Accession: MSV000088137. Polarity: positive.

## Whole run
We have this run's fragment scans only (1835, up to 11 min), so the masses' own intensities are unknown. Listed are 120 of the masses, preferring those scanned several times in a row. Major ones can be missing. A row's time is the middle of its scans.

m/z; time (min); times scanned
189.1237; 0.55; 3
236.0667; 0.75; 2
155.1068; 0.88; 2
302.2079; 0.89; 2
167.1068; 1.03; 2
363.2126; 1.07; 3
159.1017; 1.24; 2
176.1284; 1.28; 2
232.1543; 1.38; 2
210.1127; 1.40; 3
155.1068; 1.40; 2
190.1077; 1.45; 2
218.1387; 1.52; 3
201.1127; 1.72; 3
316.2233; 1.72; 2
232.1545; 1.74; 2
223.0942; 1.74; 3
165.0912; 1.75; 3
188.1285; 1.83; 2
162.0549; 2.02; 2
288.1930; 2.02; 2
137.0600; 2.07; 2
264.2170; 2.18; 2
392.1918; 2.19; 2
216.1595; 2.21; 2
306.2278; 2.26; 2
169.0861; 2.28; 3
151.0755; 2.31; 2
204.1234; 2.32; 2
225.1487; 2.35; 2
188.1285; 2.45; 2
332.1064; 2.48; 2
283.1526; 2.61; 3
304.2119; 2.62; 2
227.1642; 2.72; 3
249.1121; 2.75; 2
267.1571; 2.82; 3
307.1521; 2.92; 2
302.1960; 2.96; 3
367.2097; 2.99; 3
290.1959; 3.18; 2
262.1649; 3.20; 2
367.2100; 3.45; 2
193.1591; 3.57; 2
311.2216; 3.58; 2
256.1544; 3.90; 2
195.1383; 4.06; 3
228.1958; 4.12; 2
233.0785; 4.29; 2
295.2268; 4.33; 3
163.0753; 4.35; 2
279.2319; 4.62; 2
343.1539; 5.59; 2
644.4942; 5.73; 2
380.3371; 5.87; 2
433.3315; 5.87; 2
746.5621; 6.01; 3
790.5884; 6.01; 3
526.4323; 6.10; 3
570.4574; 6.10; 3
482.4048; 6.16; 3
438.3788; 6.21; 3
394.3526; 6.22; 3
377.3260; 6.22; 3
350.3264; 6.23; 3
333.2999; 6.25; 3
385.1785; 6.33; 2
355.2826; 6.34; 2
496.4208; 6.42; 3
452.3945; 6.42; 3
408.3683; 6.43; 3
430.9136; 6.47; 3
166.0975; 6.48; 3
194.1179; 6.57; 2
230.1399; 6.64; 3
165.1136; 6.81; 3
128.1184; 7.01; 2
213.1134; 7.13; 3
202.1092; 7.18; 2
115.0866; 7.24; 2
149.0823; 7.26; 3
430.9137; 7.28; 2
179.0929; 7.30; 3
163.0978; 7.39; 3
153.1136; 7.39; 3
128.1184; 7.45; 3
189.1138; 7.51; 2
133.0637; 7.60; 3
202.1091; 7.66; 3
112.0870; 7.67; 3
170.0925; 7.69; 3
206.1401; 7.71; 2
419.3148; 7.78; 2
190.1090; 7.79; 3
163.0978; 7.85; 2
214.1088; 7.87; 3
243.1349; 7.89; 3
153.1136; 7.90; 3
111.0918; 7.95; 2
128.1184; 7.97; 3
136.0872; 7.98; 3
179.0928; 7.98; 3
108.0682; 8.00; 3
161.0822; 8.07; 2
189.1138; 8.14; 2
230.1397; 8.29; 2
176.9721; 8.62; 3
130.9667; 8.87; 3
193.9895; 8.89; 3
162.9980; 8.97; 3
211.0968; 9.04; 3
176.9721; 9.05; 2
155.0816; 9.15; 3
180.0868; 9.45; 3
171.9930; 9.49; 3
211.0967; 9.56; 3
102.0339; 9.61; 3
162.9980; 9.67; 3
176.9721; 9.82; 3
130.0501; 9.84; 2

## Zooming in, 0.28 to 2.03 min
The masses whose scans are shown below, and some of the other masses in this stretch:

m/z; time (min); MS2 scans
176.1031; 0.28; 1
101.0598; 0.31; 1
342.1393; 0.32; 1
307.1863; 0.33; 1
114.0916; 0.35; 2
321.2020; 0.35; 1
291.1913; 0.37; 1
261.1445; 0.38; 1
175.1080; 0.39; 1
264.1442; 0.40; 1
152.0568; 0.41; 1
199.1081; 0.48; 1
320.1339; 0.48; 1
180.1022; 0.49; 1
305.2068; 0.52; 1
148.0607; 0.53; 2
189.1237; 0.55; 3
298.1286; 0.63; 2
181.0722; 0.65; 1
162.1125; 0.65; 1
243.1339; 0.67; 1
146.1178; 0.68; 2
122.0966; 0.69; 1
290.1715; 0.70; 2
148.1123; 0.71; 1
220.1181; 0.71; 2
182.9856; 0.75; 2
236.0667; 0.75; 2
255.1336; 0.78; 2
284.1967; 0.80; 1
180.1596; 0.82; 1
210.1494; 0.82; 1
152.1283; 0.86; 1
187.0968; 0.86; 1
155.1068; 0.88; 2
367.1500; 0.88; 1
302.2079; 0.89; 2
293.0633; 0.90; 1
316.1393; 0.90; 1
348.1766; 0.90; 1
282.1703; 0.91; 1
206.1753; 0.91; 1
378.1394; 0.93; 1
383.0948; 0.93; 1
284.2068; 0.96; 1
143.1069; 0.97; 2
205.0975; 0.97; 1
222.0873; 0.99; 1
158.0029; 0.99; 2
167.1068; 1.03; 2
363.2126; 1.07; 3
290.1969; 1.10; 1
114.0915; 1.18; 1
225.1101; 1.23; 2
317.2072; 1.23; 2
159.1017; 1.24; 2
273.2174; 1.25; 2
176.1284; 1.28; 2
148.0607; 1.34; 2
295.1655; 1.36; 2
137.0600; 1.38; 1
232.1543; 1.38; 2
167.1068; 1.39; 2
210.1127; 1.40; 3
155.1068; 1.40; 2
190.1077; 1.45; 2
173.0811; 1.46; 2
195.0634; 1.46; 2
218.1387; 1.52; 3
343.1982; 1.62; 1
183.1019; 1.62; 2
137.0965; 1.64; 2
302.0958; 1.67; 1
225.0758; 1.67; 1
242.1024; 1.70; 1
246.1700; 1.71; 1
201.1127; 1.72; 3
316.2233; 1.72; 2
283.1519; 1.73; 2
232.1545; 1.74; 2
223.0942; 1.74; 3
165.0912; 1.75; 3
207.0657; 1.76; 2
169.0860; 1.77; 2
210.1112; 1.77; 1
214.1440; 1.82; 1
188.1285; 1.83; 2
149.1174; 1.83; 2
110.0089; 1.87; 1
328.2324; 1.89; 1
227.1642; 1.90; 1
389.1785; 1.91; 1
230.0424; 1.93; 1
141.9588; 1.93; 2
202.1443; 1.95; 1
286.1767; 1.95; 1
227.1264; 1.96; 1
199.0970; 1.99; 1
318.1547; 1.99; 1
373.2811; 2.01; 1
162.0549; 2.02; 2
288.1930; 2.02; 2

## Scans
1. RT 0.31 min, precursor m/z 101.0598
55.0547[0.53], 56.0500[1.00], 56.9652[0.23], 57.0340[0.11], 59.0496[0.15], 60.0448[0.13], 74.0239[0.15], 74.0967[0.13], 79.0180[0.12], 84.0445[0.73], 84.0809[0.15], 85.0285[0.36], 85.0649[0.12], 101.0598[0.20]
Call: Precursor loses C2H2O to 59.0496, CH2O2 to 55.0547. Low-mass fragments fit 85.0649 C5H9O+, 85.0285 C4H5O2+, 60.0448 C2H6NO+, 59.0496 C3H7O+, 57.0340 C3H5O+, 56.0500 C3H6N+, 55.0547 C4H7+. No confident formula. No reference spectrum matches.

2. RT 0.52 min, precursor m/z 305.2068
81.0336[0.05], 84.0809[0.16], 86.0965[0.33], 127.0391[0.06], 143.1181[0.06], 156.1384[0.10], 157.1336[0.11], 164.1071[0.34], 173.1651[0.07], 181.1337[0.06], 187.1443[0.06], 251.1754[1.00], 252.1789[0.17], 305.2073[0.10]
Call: Precursor loses 3 H2O to 251.1754. Tentative formulas, best first: C14H29N2O5+, score 0.59. The first would be C14H28N2O5 as [M+H]+. If C14H29N2O5+: fragment formulas: 251.1754 C14H23N2O2+, 187.1443 C9H19N2O2+, 173.1651 C9H21N2O+, 164.1071 C10H14NO+, 157.1336 C8H17N2O+, 156.1384 C9H18NO+, 143.1181 C7H15N2O+, 127.0391 C6H7O3+, 86.0965 C5H12N+, 84.0809 C5H10N+, 81.0336 C5H5O+. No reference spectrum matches.

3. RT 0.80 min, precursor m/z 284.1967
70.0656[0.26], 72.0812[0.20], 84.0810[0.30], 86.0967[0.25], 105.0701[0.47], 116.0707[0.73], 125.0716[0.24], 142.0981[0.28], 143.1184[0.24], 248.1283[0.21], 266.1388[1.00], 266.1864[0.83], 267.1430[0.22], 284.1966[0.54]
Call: Tentative composition C14H26N3O3+. (p = 0.59).
Peak assignments: 70.0656 C4H8N+; 72.0812 C4H10N+; 84.0810 C5H10N+; 86.0967 C5H12N+; 105.0701 C8H9+; 116.0707 C5H10NO2+; 125.0716 C6H9N2O+; 142.0981 C6H12N3O+; 143.1184 C7H15N2O+; 266.1864 C14H24N3O2+ loss of H2O; 284.1966 precursor

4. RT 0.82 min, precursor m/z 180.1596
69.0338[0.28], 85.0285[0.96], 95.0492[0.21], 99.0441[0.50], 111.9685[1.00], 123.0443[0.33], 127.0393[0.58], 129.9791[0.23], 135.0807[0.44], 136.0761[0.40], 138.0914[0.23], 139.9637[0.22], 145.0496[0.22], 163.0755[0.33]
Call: Reads as inorganic or metal-containing ion. This scan alone may not settle the call. (p = 0.78)

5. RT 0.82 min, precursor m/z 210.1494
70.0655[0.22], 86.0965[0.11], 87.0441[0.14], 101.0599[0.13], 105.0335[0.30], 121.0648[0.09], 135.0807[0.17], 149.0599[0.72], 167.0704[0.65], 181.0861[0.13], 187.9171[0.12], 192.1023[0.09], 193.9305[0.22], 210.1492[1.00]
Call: Tentative composition C12H20NO2+.

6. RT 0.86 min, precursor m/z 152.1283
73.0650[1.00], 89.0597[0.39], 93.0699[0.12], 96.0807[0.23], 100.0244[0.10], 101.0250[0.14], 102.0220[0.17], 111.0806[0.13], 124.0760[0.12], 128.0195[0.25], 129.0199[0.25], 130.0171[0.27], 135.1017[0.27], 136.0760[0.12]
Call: Tentatively 2-(2-Ethoxyethoxy)ethanol, CCOCCOCCO (C6H14O3, [M+NH4]+).

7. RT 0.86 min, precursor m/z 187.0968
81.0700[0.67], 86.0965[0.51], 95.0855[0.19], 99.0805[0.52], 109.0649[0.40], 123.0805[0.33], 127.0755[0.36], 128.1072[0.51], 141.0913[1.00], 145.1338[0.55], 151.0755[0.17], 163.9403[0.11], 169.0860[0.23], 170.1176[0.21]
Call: Precursor loses H2O to 169.0860, CH2O2 to 141.0913, C2H4O2 to 127.0755, CH2O2 + H2O to 123.0805. Low-mass fragments fit 141.0913 C8H13O2+, 127.0755 C7H11O2+, 123.0805 C8H11O+, 109.0649 C7H9O+, 99.0805 C6H11O+, 95.0855 C7H11+, 81.0700 C6H9+. No confident formula. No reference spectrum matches.

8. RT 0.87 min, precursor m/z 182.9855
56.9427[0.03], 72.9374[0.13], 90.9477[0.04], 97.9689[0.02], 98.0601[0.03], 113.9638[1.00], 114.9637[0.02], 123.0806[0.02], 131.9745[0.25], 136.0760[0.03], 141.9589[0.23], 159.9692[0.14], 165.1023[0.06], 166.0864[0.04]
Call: Reads as inorganic or metal-containing ion. (p = 0.80)

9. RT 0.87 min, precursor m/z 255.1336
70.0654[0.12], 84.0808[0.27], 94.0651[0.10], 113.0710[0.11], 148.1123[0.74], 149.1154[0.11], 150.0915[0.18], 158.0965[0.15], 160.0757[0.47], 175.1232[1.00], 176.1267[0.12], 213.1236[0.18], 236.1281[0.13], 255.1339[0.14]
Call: Tentatively pyrraline, NC(CCCCn1c(C=O)ccc1CO)C(=O)O or a related isomer (C12H18N2O4, [M+H]+). (p = 0.58).
Peak assignments: 70.0654 C4H8N+; 84.0808 C5H10N+; 94.0651 C6H8N+; 113.0710 C5H9N2O+; 148.1123 C10H14N+; 150.0915 C9H12NO+; 158.0965 C11H12N+; 160.0757 C10H10NO+; 175.1232 C11H15N2+ loss of CH4O4; 213.1236 C10H17N2O3+ loss of C2H2O; 255.1339 precursor
Chance of each structure for C12H18N2O4 [M+H]+: pyrraline, NC(CCCCn1c(C=O)ccc1CO)C(=O)O: 0.31; CCCCC(N)(C(=O)O)n1c(C=O)ccc1CO: 0.12; none of these: 0.57

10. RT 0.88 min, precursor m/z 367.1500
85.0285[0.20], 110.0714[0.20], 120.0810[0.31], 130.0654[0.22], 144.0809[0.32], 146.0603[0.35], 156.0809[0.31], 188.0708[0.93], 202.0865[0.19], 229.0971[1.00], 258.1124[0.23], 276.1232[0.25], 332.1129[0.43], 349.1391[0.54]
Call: Likely 1-beta-D-Glucopyranosyl-L-tryptophan, NC(Cc1cn(C2OC(CO)C(O)C(O)C2O)c2ccccc12)C(=O)O or a close isomer (C17H22N2O7, [M+H]+). (p = 0.83).
Peak assignments: 85.0285 C4H5O2+; 120.0810 C8H10N+; 130.0654 C9H8N+; 144.0809 C10H10N+; 146.0603 C9H8NO+; 156.0809 C11H10N+; 188.0708 C11H10NO2+; 202.0865 C12H12NO2+; 229.0971 C13H13N2O2+; 258.1124 C15H16NO3+; 276.1232 C15H18NO4+ loss of C2H5NO3; 332.1129 C17H18NO6+ loss of H2O + NH3; 349.1391 C17H21N2O6+ loss of H2O

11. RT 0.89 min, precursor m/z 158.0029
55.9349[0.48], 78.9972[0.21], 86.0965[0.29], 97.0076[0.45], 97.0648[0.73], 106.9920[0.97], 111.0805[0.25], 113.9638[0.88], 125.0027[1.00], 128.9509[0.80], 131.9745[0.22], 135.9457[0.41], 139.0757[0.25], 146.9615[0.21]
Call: Probably not a sample metabolite as such: iron adduct ion, FeC5H10O2+. (p = 0.97)

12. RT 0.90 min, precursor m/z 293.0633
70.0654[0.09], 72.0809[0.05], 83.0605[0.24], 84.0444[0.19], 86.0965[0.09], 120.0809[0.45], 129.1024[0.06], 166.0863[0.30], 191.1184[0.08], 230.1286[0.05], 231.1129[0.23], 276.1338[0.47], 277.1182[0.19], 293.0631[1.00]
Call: Low-mass fragments fit 129.1024 C6H13N2O+, 86.0965 C5H12N+, 84.0444 C4H6NO+, 83.0605 C4H7N2+, 72.0809 C4H10N+, 70.0654 C4H8N+. Possible markers: 86.0965 (leucine or isoleucine immonium), 84.0444 (glutamate or glutamine fragment), 70.0654 (proline immonium). No confident formula. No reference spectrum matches.

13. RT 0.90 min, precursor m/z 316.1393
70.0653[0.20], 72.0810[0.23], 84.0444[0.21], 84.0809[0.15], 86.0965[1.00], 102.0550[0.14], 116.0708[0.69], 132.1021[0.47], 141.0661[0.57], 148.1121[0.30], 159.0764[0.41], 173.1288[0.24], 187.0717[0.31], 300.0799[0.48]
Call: Tentative composition C14H22NO7+. This scan alone may not settle the call. (p = 0.73).
Peak assignments: 70.0653 C4H8N+; 72.0810 C4H10N+; 84.0444 C4H6NO+; 84.0809 C5H10N+; 86.0965 C5H12N+; 102.0550 C4H8NO2+; 116.0708 C5H10NO2+; 132.1021 C6H14NO2+; 148.1121 C10H14N+

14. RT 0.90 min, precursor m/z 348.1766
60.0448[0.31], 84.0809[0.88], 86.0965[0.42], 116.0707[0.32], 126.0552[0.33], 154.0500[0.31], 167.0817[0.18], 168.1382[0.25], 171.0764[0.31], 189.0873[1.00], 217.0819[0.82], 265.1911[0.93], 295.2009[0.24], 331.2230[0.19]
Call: Ion C14H26N3O7+, likely [M+H]+ of C14H25N3O7; structure open. This scan alone may not settle the call. (p = 0.92).
Peak assignments: 60.0448 C2H6NO+; 84.0809 C5H10N+; 86.0965 C5H12N+; 116.0707 C5H10NO2+; 126.0552 C6H8NO2+; 154.0500 C7H8NO3+; 167.0817 C8H11N2O2+; 168.1382 C10H18NO+; 171.0764 C7H11N2O3+; 189.0873 C7H13N2O4+; 217.0819 C8H13N2O5+
Chance of each structure for C14H25N3O7 [M+H]+: Asp-Thr-Leu, CC(C)CC(NC(=O)C(NC(=O)C(N)CC(=O)O)C(C)O)C(=O)O: 0.09; Asp-Thr-Ile, CCC(C)C(NC(=O)C(NC(=O)C(N)CC(=O)O)C(C)O)C(=O)O: 0.08; none of these: 0.83

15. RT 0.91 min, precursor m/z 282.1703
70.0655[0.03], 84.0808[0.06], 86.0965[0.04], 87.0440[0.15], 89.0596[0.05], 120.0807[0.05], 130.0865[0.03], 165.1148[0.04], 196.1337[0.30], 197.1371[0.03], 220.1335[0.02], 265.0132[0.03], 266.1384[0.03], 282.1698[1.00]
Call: Tentative composition C15H24NO4+. (p = 0.83).
Peak assignments: 70.0655 C4H8N+; 84.0808 C5H10N+; 86.0965 C5H12N+; 87.0440 C4H7O2+; 120.0807 C8H10N+; 130.0865 C6H12NO2+; 165.1148 C10H15NO+•; 196.1337 C11H18NO2+ loss of C4H6O2; 220.1335 C13H18NO2+ loss of C2H6O2; 266.1384 C14H20NO4+ loss of CH4; 282.1698 precursor

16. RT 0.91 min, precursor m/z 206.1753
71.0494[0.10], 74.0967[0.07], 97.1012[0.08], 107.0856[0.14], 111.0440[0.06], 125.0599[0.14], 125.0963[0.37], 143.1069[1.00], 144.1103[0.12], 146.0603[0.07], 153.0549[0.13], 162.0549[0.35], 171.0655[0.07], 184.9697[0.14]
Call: Ion C10H24NO3+, likely [M+NH4]+ of C10H20O3; structure open. (p = 0.82).
Peak assignments: 71.0494 C4H7O+; 97.1012 C7H13+; 107.0856 C8H11+; 125.0963 C8H13O+; 143.1069 C8H15O2+

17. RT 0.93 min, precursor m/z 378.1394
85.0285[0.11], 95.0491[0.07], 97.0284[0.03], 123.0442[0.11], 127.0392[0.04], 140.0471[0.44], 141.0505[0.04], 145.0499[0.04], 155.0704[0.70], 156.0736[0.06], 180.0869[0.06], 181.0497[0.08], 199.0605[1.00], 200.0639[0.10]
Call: Glucosyringic acid, COc1cc(C(=O)O)cc(OC)c1OC1OC(CO)C(O)C(O)C1O or a close isomer (C15H20O10, [M+NH4]+). (p = 0.94).
Peak assignments: 85.0285 C4H5O2+; 95.0491 C6H7O+; 123.0442 C7H7O2+; 140.0471 C7H8O3+•; 155.0704 C8H11O3+; 180.0869 C6H14NO5+; 181.0497 C9H9O4+; 199.0605 C9H11O5+
Chance of each structure for C15H20O10 [M+NH4]+: Glucosyringic acid, COc1cc(C(=O)O)cc(OC)c1OC1OC(CO)C(O)C(O)C1O: 0.40; Benzoic acid + 1O, 2MeO, O-Hex, COc1cc(C(=O)OC2OC(CO)C(O)C(O)C2O)cc(OC)c1O: 0.12; none of these: 0.48

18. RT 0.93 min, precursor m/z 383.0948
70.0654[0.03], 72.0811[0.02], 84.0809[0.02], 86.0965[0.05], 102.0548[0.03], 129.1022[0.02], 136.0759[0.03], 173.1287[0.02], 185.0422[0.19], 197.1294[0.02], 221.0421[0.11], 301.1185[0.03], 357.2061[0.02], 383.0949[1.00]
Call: Comes out with scan 17, and the two masses fit one molecule, C15H20O10, as [M+NH4]+ there and [M+Na]+ here. Without that clue: Precursor loses C6H10O5 to 221.0421. Low-mass fragments fit 173.1287 C8H17N2O2+, 136.0759 C8H10NO+, 129.1022 C6H13N2O+, 102.0548 C4H8NO2+, 86.0965 C5H12N+, 84.0809 C5H10N+, 72.0811 C4H10N+, 70.0654 C4H8N+. Possible markers: 136.0759 (tyrosine immonium), 86.0965 (leucine or isoleucine immonium). No confident formula. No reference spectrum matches.

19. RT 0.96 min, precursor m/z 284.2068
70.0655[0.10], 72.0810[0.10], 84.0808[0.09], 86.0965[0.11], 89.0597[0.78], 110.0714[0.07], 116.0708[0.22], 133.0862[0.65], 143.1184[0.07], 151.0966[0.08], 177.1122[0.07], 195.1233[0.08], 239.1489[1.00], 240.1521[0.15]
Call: Composition C12H30NO6+; not identified further. (p = 0.94). Class: Organooxygen compounds.
Peak assignments: 89.0597 C4H9O2+; 133.0862 C6H13O3+; 151.0966 C6H15O4+; 195.1233 C8H19O5+ loss of C4H11NO; 239.1489 C10H23O6+ loss of C2H7N

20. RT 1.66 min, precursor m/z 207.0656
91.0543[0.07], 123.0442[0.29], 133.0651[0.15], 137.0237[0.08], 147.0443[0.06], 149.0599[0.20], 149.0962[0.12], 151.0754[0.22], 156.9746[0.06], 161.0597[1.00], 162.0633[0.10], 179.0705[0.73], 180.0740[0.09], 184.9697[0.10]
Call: Composition C11H11O4+; not identified further. (p = 1.00).
Peak assignments: 91.0543 C7H7+; 123.0442 C7H7O2+ loss of C4H4O2; 133.0651 C9H9O+ loss of C2H2O3; 137.0237 C7H5O3+ loss of C4H6O; 147.0443 C9H7O2+ loss of C2H4O2; 149.0599 C9H9O2+ loss of C2H2O2; 151.0754 C9H11O2+ loss of C2O2; 161.0597 C10H9O2+ loss of CH2O2; 179.0705 C10H11O3+ loss of CO

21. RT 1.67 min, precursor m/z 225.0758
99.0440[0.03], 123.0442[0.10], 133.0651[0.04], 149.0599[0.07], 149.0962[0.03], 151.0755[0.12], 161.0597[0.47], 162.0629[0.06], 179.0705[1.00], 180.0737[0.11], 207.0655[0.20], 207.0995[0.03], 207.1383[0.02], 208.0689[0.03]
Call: Ion C11H13O5+, likely [M+H]+ of C11H12O5; structure open. (p = 0.98).
Peak assignments: 123.0442 C7H7O2+; 133.0651 C9H9O+ loss of C2H4O4; 149.0599 C9H9O2+ loss of C2H4O3; 151.0755 C9H11O2+ loss of C2H2O3; 161.0597 C10H9O2+ loss of CH2O2 + H2O; 179.0705 C10H11O3+ loss of CH2O2; 207.0655 C11H11O4+ loss of H2O

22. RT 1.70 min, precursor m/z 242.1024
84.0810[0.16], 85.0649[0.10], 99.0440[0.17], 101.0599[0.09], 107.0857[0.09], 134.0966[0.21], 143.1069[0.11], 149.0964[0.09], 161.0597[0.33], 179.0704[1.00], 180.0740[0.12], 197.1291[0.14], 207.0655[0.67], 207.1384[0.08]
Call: Elutes with scan 21, and together they fit one molecule, C11H12O5, as [M+H]+ there and [M+NH4]+ here. So this ion is probably C11H16NO5+.
Peak assignments: 85.0649 C5H9O+; 99.0440 C5H7O2+; 101.0599 C5H9O2+; 107.0857 C8H11+; 143.1069 C8H15O2+ loss of C3HNO3; 149.0964 C10H13O+ loss of CH3NO4; 161.0597 C10H9O2+; 179.0704 C10H11O3+ loss of CH5NO2; 207.0655 C11H11O4+ loss of H2O + NH3

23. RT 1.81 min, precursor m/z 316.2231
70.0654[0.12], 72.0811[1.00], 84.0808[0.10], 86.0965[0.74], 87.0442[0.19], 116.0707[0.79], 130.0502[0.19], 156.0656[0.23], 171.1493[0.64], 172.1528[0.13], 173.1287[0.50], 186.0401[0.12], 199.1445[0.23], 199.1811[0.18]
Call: Tentatively CC(C)C(N)C(=O)NC(C(=O)NC(C(=O)O)C(C)C)C(C)C or a related isomer (C15H29N3O4, [M+H]+). (p = 0.67). Class: Polypeptides.
Peak assignments: 70.0654 C4H8N+; 72.0811 C4H10N+; 84.0808 C5H10N+; 86.0965 C5H12N+; 87.0442 C4H7O2+; 116.0707 C5H10NO2+; 130.0502 C5H8NO3+; 156.0656 C7H10NO3+; 171.1493 C9H19N2O+; 173.1287 C8H17N2O2+; 199.1445 C10H19N2O2+; 199.1811 C11H23N2O+

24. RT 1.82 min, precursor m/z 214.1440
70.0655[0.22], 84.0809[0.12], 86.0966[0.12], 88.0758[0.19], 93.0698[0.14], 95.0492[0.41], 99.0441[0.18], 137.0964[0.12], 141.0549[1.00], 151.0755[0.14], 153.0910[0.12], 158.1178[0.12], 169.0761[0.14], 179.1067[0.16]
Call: Tentative composition C11H20NO3+. (p = 0.88).
Peak assignments: 93.0698 C7H9+; 95.0492 C6H7O+; 99.0441 C5H7O2+; 137.0964 C9H13O+ loss of C2H7NO2; 141.0549 C7H9O3+ loss of C4H11N; 151.0755 C9H11O2+; 153.0910 C9H13O2+ loss of C2H7NO; 158.1178 C8H16NO2+ loss of C3H4O; 179.1067 C11H15O2+ loss of H2O + NH3

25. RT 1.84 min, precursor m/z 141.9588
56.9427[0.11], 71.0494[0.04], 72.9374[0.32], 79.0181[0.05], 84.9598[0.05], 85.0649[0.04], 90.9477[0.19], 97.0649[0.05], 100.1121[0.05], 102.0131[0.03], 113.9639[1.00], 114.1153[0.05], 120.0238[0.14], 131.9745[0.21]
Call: Reads as inorganic or metal-containing ion. (p = 0.80)

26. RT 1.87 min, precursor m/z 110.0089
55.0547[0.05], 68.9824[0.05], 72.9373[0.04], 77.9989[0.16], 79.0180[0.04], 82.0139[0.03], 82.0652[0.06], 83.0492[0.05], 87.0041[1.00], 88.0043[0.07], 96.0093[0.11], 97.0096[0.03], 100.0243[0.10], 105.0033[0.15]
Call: Probably not a sample metabolite as such: magnesium adduct ion, MgC3H4NO2+. (p = 0.94)

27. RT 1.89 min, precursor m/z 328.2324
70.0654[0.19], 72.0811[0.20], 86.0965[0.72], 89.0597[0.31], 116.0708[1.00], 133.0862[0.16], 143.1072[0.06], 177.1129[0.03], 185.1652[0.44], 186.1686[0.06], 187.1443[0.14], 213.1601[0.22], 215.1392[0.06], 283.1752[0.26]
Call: Tentative composition C14H34NO7+. (p = 0.87). Class: Organooxygen compounds. This scan alone may not settle the call.
Peak assignments: 89.0597 C4H9O2+; 133.0862 C6H13O3+; 143.1072 C8H15O2+; 283.1752 C12H27O7+ loss of C2H7N

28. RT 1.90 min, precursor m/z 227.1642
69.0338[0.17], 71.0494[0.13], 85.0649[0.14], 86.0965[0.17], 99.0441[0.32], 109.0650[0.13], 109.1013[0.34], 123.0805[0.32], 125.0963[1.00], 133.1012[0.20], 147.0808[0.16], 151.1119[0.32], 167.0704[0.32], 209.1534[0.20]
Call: Precursor loses H2O to 209.1534. Low-mass fragments fit 151.1119 C10H15O+, 125.0963 C8H13O+, 123.0805 C8H11O+, 109.1013 C8H13+, 109.0650 C7H9O+, 99.0441 C5H7O2+, 85.0649 C5H9O+, 71.0494 C4H7O+, 69.0338 C4H5O+. No confident formula. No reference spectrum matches.

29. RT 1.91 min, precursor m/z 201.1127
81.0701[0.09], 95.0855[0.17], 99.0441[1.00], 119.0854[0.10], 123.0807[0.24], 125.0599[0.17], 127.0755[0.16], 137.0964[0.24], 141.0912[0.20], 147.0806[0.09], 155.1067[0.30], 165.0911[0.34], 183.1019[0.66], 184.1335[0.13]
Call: Ion C10H17O4+, likely [M+H]+ of C10H16O4; structure open. (p = 0.89).
Peak assignments: 81.0701 C6H9+; 95.0855 C7H11+; 99.0441 C5H7O2+; 119.0854 C9H11+; 123.0807 C8H11O+ loss of C2H6O3; 125.0599 C7H9O2+ loss of C3H8O2; 127.0755 C7H11O2+ loss of C3H6O2; 137.0964 C9H13O+ loss of CH2O2 + H2O; 141.0912 C8H13O2+ loss of C2H4O2; 147.0806 C10H11O+ loss of 3 H2O; 155.1067 C9H15O2+ loss of CH2O2; 165.0911 C10H13O2+ loss of 2 H2O; 183.1019 C10H15O3+ loss of H2O
Chance of each structure for C10H16O4 [M+H]+: 6,9-dioxo-decanoic acid, CC(=O)CCC(=O)CCCCC(=O)O: 0.31; none of these: 0.69

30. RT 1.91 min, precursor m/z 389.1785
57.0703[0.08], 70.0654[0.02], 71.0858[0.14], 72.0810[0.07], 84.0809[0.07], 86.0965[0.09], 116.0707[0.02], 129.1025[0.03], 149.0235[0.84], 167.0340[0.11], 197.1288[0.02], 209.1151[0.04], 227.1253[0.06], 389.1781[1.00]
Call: Low-mass fragments fit 86.0965 C5H12N+, 84.0809 C5H10N+, 72.0810 C4H10N+, 71.0858 C5H11+, 57.0703 C4H9+. No confident formula. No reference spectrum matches.

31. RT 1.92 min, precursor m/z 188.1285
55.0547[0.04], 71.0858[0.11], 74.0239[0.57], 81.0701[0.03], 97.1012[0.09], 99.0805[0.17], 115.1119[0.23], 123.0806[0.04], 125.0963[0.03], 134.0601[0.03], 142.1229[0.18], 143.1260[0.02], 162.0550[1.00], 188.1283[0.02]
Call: Composition C9H18NO3+; not identified further. (p = 0.95). Class: Carboxylic acids and derivatives.
Peak assignments: 71.0858 C5H11+; 74.0239 C2H4NO2+; 97.1012 C7H13+ loss of C2H5NO3; 99.0805 C6H11O+ loss of C3H7NO2; 115.1119 C7H15O+ loss of C2H3NO2; 123.0806 C8H11O+; 142.1229 C8H16NO+ loss of CH2O2; 188.1283 precursor

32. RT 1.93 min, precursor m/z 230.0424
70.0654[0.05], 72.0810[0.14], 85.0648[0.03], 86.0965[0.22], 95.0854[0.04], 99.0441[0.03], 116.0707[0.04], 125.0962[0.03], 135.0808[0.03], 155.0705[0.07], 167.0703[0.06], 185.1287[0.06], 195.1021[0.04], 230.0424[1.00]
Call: Composition C10H9NNaO4+; not identified further. Another ion of the same compound would help confirm this.

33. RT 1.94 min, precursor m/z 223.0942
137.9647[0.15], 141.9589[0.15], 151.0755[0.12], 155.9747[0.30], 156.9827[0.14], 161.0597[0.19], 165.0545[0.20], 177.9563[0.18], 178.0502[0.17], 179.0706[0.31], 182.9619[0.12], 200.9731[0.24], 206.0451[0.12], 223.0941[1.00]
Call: Elutes with scan 29, and the two masses fit one molecule, C10H16O4, as [M+H]+ there and [M+Na]+ here. From this scan alone: No confident formula. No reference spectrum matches.

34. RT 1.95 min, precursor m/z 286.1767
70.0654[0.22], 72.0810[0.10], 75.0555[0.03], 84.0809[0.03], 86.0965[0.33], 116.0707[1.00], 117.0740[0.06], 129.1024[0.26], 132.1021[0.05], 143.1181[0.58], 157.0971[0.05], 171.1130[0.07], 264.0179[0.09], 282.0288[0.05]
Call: Tentatively Gly-Ile-Pro, CCC(C)C(NC(=O)CN)C(=O)N1CCCC1C(=O)O or a related isomer (C13H23N3O4, [M+H]+). (p = 0.50). Class: Carboxylic acids and derivatives.
Peak assignments: 70.0654 C4H8N+; 72.0810 C4H10N+; 86.0965 C5H12N+; 116.0707 C5H10NO2+; 129.1024 C6H13N2O+; 132.1021 C6H14NO2+; 143.1181 C7H15N2O+; 157.0971 C7H13N2O2+; 171.1130 C8H15N2O2+

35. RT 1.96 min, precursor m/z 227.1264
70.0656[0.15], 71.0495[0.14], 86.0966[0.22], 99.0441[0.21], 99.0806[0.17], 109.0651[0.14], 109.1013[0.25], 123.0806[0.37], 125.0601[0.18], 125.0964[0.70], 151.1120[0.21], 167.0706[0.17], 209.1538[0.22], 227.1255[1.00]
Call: Low-mass fragments fit 151.1120 C10H15O+, 125.0964 C8H13O+, 125.0601 C7H9O2+, 123.0806 C8H11O+, 109.1013 C8H13+, 109.0651 C7H9O+, 99.0806 C6H11O+, 99.0441 C5H7O2+, 86.0966 C5H12N+, 71.0495 C4H7O+, 70.0656 C4H8N+. Possible markers: 86.0966 (leucine or isoleucine immonium), 70.0656 (proline immonium). No confident formula. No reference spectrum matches.

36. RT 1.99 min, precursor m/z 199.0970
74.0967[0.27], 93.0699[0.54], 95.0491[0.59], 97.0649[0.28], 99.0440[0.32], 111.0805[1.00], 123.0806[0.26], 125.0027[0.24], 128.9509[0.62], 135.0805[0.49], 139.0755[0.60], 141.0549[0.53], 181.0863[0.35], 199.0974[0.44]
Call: Precursor loses H2O to 181.0863, C2H4O2 to 139.0755, CH2O2 + H2O to 135.0805. Low-mass fragments fit 141.0549 C7H9O3+, 135.0805 C9H11O+, 123.0806 C8H11O+, 111.0805 C7H11O+, 99.0440 C5H7O2+, 97.0649 C6H9O+, 95.0491 C6H7O+, 93.0699 C7H9+. No confident formula. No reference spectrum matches.

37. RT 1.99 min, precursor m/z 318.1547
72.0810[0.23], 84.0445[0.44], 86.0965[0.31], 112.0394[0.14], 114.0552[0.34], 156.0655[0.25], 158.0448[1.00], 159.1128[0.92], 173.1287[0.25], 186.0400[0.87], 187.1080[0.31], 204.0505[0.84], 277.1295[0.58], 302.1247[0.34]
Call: Tentative composition C14H24NO7+. (p = 0.78).
Peak assignments: 72.0810 C4H10N+; 84.0445 C4H6NO+; 86.0965 C5H12N+; 112.0394 C5H6NO2+; 114.0552 C5H8NO2+; 156.0655 C7H10NO3+; 158.0448 C6H8NO4+; 186.0400 C7H8NO5+; 204.0505 C7H10NO6+; 277.1295 C12H21O7+ loss of C2H3N; 302.1247 C13H20NO7+ loss of CH4

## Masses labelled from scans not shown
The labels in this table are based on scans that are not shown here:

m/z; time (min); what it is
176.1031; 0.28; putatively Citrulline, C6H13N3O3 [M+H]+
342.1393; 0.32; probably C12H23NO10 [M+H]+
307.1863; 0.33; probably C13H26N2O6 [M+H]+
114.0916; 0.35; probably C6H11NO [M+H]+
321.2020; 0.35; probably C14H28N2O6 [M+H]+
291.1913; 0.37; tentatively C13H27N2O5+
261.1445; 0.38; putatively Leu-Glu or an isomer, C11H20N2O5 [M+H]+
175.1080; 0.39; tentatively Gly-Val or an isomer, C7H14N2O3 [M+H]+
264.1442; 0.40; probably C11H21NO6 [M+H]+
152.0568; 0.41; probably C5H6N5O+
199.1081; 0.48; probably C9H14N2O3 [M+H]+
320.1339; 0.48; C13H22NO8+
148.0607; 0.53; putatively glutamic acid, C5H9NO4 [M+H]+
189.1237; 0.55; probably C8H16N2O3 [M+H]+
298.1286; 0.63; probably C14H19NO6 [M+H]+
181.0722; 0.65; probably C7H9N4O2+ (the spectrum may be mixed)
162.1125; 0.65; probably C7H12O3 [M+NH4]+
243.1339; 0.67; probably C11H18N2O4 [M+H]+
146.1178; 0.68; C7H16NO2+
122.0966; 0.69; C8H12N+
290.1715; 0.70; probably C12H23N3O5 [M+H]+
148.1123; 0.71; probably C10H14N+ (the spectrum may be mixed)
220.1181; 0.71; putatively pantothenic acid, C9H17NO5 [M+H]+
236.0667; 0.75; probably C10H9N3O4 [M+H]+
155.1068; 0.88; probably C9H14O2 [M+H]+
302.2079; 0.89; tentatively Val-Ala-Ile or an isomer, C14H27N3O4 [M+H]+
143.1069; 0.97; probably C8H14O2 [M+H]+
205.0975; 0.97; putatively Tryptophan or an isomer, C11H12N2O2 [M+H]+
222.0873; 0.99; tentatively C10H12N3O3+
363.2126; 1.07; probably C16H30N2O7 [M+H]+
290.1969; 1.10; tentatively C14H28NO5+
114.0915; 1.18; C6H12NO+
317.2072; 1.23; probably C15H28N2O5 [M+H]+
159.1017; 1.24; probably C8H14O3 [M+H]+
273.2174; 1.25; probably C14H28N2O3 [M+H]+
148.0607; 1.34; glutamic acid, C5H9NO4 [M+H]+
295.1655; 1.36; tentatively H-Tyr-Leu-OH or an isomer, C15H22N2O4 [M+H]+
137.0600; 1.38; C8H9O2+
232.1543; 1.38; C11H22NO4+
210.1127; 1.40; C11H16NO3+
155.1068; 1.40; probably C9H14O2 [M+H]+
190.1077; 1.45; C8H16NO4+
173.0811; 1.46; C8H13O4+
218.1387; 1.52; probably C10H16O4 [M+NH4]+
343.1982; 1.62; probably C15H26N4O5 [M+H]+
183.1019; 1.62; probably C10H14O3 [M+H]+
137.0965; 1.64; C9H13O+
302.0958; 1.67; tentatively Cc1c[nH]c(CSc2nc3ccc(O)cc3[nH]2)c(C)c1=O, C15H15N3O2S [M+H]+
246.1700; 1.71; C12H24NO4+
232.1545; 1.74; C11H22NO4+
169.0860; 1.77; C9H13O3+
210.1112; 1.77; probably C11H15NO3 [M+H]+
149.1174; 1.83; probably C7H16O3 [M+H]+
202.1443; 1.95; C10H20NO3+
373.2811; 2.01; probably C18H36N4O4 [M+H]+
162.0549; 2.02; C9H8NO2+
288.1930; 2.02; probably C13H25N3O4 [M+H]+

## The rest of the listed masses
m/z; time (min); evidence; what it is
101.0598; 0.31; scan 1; unassigned
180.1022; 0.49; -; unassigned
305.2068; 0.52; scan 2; unassigned
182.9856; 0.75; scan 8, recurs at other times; probably an inorganic or metal-containing ion (perhaps background, or a peak's tail)
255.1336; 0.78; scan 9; tentatively pyrraline or an isomer, C12H18N2O4 [M+H]+
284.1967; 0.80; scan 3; tentatively C14H26N3O3+
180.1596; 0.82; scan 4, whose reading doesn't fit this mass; unassigned
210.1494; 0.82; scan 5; tentatively C12H20NO2+
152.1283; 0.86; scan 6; tentatively 2-(2-Ethoxyethoxy)ethanol, C6H14O3 [M+NH4]+, usually a lab contaminant
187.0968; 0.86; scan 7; unassigned
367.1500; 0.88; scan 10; likely 1-beta-D-Glucopyranosyl-L-tryptophan or an isomer, C17H22N2O7 [M+H]+
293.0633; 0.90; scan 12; unassigned
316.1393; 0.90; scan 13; tentatively C14H22NO7+
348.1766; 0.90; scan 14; probably C14H25N3O7 [M+H]+
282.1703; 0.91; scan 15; tentatively C15H24NO4+
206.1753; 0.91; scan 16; probably C10H20O3 [M+NH4]+
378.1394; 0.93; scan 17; Glucosyringic acid or an isomer, C15H20O10 [M+NH4]+
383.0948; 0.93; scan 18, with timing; probably [M+Na]+ of the molecule that gives 378.1394 (Glucosyringic acid or an isomer)
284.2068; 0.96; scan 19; C12H30NO6+
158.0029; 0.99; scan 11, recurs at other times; probably an iron adduct ion (perhaps background, or a peak's tail)
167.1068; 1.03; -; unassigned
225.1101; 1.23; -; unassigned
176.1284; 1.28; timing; probably [M+NH4]+ of the molecule that gives 159.1017 (C8H14O3)
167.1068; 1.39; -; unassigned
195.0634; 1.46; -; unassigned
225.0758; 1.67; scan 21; probably C11H12O5 [M+H]+
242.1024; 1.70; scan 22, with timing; probably [M+NH4]+ of the molecule that gives 225.0758 (C11H12O5)
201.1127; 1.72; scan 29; probably C10H16O4 [M+H]+
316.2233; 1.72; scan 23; tentatively CC(C)C(N)C(=O)NC(C(=O)NC(C(=O)O)C(C)C)C(C)C or an isomer, C15H29N3O4 [M+H]+
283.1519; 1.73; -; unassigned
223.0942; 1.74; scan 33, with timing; probably [M+Na]+ of the molecule that gives 201.1127 (C10H16O4)
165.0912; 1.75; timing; probably [M+H-2H2O]+ of the molecule that gives 201.1127 (C10H16O4)
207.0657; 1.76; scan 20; C11H11O4+
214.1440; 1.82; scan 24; tentatively C11H20NO3+
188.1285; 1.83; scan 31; C9H18NO3+
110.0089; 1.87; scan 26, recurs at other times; probably a magnesium adduct ion (perhaps background, or a peak's tail)
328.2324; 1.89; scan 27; tentatively C14H34NO7+
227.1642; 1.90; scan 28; unassigned
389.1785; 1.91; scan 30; unassigned
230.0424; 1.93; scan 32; probably C10H9NNaO4+
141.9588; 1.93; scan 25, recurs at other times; probably an inorganic or metal-containing ion (perhaps background, or a peak's tail)
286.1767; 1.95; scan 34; tentatively Gly-Ile-Pro or an isomer, C13H23N3O4 [M+H]+
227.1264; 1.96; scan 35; unassigned
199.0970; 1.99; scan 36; unassigned
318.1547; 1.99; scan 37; tentatively C14H24NO7+

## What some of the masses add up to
- At 0.93 min, 2 masses probably come from one molecule, Glucosyringic acid or an isomer (C15H20O10): 378.1394 [M+NH4]+ and 383.0948 [M+Na]+.
- At 1.24 min, 2 masses probably come from one molecule, C8H14O3: 159.1017 [M+H]+ and 176.1284 [M+NH4]+.
- At 1.67 min, 2 masses probably come from one molecule, C11H12O5: 225.0758 [M+H]+ and 242.1024 [M+NH4]+.
- At 1.72 min, 3 masses probably come from one molecule, C10H16O4: 201.1127 [M+H]+, 223.0942 [M+Na]+ and 165.0912 [M+H-2H2O]+.